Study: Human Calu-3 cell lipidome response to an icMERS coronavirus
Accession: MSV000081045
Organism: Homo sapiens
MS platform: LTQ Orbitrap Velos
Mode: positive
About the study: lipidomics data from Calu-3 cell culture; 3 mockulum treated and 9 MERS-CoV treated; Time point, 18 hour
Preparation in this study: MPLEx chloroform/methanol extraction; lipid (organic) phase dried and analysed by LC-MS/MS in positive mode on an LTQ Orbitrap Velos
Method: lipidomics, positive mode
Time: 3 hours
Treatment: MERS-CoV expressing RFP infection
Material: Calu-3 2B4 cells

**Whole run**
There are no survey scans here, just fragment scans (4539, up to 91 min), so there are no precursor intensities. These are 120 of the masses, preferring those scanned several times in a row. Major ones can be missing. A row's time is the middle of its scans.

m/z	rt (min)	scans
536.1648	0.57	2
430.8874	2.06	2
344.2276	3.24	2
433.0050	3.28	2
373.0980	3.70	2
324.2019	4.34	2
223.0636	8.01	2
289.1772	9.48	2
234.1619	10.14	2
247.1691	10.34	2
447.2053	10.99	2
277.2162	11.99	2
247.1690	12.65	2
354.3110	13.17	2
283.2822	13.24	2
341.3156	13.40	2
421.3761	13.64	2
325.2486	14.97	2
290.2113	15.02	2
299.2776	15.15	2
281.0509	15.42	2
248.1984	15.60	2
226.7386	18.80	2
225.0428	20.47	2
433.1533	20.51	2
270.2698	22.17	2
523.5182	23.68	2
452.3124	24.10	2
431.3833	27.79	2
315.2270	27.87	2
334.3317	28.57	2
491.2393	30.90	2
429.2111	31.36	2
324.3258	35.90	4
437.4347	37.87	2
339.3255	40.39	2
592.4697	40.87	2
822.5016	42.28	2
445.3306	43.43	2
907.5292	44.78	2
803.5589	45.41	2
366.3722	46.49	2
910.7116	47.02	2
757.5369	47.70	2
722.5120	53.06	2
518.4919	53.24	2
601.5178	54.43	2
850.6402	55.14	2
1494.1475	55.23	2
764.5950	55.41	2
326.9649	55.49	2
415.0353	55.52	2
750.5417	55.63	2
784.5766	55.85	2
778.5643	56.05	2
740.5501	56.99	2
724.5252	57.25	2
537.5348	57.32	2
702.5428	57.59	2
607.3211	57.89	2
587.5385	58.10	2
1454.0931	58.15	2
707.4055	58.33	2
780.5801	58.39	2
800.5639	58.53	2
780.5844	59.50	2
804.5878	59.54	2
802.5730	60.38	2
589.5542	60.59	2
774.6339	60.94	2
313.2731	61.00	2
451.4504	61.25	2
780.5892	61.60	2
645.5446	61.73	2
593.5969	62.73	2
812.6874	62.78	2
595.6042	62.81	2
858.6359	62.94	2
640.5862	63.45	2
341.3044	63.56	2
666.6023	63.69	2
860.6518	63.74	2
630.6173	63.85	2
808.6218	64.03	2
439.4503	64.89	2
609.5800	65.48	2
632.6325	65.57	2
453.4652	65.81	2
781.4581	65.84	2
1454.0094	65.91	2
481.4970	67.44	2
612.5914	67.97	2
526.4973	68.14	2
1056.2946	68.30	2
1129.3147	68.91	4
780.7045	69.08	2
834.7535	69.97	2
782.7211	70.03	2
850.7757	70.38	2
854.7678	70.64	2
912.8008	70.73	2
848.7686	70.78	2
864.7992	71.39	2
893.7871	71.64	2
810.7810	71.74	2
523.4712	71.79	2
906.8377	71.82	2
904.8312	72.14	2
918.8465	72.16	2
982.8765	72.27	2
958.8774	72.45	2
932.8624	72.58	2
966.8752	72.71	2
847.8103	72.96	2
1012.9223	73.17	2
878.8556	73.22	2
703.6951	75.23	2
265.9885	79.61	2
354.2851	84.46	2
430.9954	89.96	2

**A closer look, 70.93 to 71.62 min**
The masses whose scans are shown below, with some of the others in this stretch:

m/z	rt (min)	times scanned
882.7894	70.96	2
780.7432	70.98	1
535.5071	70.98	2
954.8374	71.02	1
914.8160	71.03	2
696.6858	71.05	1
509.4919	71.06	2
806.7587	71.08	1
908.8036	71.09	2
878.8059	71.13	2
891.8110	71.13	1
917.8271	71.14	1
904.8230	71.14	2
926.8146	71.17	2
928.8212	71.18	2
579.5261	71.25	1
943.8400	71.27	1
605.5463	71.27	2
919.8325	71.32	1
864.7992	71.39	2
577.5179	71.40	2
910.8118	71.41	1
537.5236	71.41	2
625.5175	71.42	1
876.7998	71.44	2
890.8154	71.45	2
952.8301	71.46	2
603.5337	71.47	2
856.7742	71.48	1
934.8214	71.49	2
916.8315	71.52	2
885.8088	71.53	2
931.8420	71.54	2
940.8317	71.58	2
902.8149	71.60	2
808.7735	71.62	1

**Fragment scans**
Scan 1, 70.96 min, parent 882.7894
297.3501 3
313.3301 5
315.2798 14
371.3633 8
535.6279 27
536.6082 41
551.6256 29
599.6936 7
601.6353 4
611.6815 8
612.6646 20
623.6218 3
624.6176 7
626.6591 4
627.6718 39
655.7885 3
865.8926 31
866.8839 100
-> Ion formula probably C57H104NO5+. This scan alone may not settle the call.

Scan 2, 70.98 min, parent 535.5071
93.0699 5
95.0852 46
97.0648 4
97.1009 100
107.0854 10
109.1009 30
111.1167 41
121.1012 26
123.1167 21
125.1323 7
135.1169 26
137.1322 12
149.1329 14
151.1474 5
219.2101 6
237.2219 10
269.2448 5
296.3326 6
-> Ion formula probably C35H67O3+. Confidence 0.58.
Assigned peaks: m/z 93.0699 C7H9+ | m/z 95.0852 C7H11+ | m/z 97.1009 C7H13+ | m/z 107.0854 C8H11+ | m/z 109.1009 C8H13+ | m/z 111.1167 C8H15+ | m/z 121.1012 C9H13+ | m/z 123.1167 C9H15+ | m/z 125.1323 C9H17+ | m/z 135.1169 C10H15+ | m/z 137.1322 C10H17+ | m/z 149.1329 C11H17+ | m/z 151.1474 C11H19+ | m/z 219.2101 C16H27+ | m/z 237.2219 C16H29O+

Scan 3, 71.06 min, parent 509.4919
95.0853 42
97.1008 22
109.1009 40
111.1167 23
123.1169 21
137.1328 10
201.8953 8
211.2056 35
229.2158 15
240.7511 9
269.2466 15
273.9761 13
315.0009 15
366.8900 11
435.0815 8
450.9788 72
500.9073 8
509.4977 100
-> By mass alone: 137.1328 C10H17+, 123.1169 C9H15+, 111.1167 C8H15+, 109.1009 C8H13+, 97.1008 C7H13+, 95.0853 C7H11+. No confident formula. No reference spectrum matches.

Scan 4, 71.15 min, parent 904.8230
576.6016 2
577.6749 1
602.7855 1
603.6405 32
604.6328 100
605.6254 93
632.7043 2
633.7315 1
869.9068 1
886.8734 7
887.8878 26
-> Ion formula probably C57H108NO6+. What was isolated is the M+2 isotope of that ion.

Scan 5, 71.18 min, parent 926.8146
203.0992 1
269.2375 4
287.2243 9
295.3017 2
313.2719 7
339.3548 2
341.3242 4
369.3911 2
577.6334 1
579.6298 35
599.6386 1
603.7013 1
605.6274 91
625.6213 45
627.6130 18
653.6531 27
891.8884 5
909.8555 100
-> Ion formula C59H108NO6+; adduct and structure open. This scan alone may not settle the call.

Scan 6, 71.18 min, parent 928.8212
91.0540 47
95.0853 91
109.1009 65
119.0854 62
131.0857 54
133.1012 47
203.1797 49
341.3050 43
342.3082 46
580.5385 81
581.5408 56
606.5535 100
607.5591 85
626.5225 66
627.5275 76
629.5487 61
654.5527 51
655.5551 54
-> Ion formula C59H108NO6+; adduct and structure open. Confidence 0.96. Likely class: Glycerolipids. What was isolated is the M+2 isotope of that ion.

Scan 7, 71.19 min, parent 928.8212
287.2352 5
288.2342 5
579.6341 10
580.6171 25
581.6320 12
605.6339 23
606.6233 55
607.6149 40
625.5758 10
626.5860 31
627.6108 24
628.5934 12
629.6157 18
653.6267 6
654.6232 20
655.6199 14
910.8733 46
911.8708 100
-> Ion formula C59H108NO6+; adduct and structure open. What was isolated is the M+2 isotope of that ion.

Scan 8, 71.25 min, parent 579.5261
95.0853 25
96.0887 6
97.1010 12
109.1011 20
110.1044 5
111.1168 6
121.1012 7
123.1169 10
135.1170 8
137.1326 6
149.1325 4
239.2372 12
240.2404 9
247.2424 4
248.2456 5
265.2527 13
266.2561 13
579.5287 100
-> By mass alone: 149.1325 C11H17+, 137.1326 C10H17+, 135.1170 C10H15+, 123.1169 C9H15+, 121.1012 C9H13+, 111.1168 C8H15+, 109.1011 C8H13+, 97.1010 C7H13+, 95.0853 C7H11+. No confident formula. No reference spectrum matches.

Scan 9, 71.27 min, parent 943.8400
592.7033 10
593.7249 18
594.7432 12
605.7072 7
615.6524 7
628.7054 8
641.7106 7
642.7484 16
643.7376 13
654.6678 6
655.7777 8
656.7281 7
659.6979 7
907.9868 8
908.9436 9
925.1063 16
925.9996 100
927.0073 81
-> Ion formula probably C59H111N2O6+. Another ion of the same compound would help confirm this. Much of the strong signal is not assigned to this ion.

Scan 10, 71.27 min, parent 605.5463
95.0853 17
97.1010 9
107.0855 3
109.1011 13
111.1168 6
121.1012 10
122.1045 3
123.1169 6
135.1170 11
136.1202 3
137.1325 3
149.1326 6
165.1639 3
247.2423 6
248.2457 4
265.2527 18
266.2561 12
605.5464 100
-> By mass alone: 165.1639 C12H21+, 149.1326 C11H17+, 137.1325 C10H17+, 135.1170 C10H15+, 123.1169 C9H15+, 121.1012 C9H13+, 111.1168 C8H15+, 109.1011 C8H13+, 107.0855 C8H11+, 97.1010 C7H13+, 95.0853 C7H11+. No confident formula. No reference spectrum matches.

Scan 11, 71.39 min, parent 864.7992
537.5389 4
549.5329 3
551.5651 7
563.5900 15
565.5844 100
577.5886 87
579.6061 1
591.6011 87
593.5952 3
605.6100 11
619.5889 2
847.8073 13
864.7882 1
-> Ion formula probably C54H106NO6+. This scan alone may not settle the call.

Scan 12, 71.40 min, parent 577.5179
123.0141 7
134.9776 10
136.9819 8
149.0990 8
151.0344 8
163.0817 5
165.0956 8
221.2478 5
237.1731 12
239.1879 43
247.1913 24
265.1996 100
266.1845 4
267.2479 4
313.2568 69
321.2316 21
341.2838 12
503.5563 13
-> Ion formula C37H69O4+; adduct and structure open. This scan alone may not settle the call.

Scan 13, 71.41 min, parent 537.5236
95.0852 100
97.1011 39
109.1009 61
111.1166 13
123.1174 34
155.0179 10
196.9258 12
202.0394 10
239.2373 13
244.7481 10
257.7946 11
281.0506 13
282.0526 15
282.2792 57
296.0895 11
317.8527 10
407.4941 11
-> By mass alone: 123.1174 C9H15+, 111.1166 C8H15+, 109.1009 C8H13+, 97.1011 C7H13+, 95.0852 C7H11+. No confident formula. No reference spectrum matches.

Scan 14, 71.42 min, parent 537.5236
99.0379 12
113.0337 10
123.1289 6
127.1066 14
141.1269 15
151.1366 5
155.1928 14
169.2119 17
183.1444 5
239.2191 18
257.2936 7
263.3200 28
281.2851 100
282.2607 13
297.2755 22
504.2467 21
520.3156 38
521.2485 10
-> Ion formula probably C35H69O3+.

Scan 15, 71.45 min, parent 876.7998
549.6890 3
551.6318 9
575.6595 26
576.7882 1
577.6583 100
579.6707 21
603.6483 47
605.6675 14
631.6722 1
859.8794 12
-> Ion formula probably C55H106NO6+.

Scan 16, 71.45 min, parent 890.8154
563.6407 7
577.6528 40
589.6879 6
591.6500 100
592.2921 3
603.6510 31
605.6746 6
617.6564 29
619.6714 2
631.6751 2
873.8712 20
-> Ion formula probably C56H108NO6+.

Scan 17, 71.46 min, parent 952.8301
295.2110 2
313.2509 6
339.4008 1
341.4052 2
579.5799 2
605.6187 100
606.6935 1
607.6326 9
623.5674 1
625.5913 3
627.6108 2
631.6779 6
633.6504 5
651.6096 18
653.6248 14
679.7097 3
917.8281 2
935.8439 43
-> Ion formula C61H110NO6+; adduct and structure open. This scan alone may not settle the call.

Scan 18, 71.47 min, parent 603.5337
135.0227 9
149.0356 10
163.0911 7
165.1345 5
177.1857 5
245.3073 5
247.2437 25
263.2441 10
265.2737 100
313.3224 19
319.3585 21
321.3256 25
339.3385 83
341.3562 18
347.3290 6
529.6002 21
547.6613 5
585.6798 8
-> Ion formula probably C39H71O4+.

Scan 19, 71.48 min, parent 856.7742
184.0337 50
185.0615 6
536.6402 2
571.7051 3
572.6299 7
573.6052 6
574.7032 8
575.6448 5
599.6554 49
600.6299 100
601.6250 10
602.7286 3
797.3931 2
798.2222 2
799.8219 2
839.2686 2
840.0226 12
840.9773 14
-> Ion formula probably C55H102NO5+. This scan alone may not settle the call.

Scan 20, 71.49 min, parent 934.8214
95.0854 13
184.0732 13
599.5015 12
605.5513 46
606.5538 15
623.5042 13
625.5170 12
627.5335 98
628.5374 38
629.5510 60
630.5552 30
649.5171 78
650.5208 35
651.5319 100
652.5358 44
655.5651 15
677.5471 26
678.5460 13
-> Ion formula probably C61H108NO5+.
Assigned peaks: m/z 95.0854 C7H11+ | m/z 599.5015 C39H67O4+ | m/z 605.5513 C39H73O4+ | m/z 623.5042 C41H67O4+ | m/z 625.5170 C41H69O4+ | m/z 627.5335 C41H71O4+ | m/z 629.5510 C41H73O4+ | m/z 649.5171 C43H69O4+ | m/z 651.5319 C43H71O4+ | m/z 655.5651 C43H75O4+ | m/z 678.5460 C44H72NO4+

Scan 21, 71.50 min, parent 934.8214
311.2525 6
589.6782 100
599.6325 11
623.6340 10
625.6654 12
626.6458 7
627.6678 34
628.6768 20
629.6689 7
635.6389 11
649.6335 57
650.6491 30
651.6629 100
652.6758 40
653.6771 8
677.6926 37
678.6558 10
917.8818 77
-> Ion formula probably C61H108NO5+.

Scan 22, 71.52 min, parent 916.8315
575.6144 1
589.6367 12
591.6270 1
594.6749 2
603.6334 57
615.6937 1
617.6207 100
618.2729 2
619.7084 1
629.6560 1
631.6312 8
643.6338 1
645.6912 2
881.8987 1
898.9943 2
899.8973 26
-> Ion formula probably C58H110NO6+. Confidence 0.64.
Assigned peaks: m/z 617.6207 C42H81O2+

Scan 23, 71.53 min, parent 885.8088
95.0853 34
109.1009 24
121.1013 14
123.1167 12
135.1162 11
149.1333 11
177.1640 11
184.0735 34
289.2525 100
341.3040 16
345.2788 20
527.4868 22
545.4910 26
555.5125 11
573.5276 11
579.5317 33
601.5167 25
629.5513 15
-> By mass alone: 135.1162 C10H15+, 123.1167 C9H15+, 121.1013 C9H13+, 109.1009 C8H13+, 95.0853 C7H11+. No confident formula. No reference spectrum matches.

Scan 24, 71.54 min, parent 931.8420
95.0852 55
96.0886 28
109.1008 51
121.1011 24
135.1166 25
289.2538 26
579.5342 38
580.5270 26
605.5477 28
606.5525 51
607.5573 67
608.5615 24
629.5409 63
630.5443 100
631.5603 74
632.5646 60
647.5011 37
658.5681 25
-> Ion formula probably C58H111N2O6+. Another ion of the same compound would help confirm this. Confidence 0.51.
Assigned peaks: m/z 95.0852 C7H11+ | m/z 109.1008 C8H13+ | m/z 121.1011 C9H13+ | m/z 135.1166 C10H15+ | m/z 289.2538 C20H33O+ | m/z 579.5342 C37H71O4+ | m/z 630.5443 C40H72NO4+ | m/z 631.5603 C36H75N2O6+

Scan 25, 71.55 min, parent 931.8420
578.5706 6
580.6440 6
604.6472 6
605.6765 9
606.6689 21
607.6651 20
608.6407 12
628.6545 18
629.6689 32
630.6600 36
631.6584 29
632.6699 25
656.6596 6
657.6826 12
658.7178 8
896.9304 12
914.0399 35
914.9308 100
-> Ion formula probably C58H111N2O6+. Another ion of the same compound would help confirm this.

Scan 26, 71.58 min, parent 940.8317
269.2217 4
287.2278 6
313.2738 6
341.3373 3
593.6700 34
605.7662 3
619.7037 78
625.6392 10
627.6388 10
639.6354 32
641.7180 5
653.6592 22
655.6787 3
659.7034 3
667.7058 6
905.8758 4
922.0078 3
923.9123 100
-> Ion formula probably C60H110NO6+. This scan alone may not settle the call.

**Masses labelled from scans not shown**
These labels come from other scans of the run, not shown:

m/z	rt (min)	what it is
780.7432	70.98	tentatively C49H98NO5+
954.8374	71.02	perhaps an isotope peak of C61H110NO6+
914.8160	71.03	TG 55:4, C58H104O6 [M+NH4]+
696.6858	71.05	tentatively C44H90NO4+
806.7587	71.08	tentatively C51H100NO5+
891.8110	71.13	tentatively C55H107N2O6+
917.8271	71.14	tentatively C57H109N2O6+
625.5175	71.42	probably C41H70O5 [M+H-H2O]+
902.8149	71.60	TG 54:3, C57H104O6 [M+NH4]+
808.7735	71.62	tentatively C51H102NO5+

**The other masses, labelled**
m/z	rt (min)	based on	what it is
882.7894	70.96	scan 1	tentatively C57H104NO5+
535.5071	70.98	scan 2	tentatively C35H67O3+
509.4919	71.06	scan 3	no label
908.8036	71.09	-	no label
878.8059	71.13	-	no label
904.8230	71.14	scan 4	perhaps an isotope peak of C57H108NO6+
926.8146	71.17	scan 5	probably C59H108NO6+
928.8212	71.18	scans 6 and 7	perhaps an isotope peak of C59H108NO6+
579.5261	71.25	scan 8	no label
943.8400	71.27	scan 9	tentatively C59H111N2O6+ (the spectrum may be mixed)
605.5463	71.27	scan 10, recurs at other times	no label (perhaps background, or a peak's tail)
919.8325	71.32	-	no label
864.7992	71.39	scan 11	tentatively C54H106NO6+
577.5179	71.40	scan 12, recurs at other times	probably C37H69O4+ (perhaps background, or a peak's tail)
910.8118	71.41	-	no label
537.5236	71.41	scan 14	tentatively C35H69O3+
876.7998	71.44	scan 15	tentatively C55H106NO6+
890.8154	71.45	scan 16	tentatively C56H108NO6+
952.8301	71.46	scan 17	probably C61H110NO6+
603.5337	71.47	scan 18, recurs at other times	tentatively C39H71O4+ (perhaps background, or a peak's tail)
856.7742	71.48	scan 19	tentatively C55H102NO5+
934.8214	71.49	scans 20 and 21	tentatively C61H108NO5+
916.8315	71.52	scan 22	tentatively C58H110NO6+
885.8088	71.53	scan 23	no label
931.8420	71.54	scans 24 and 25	tentatively C58H111N2O6+
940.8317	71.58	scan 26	tentatively C60H110NO6+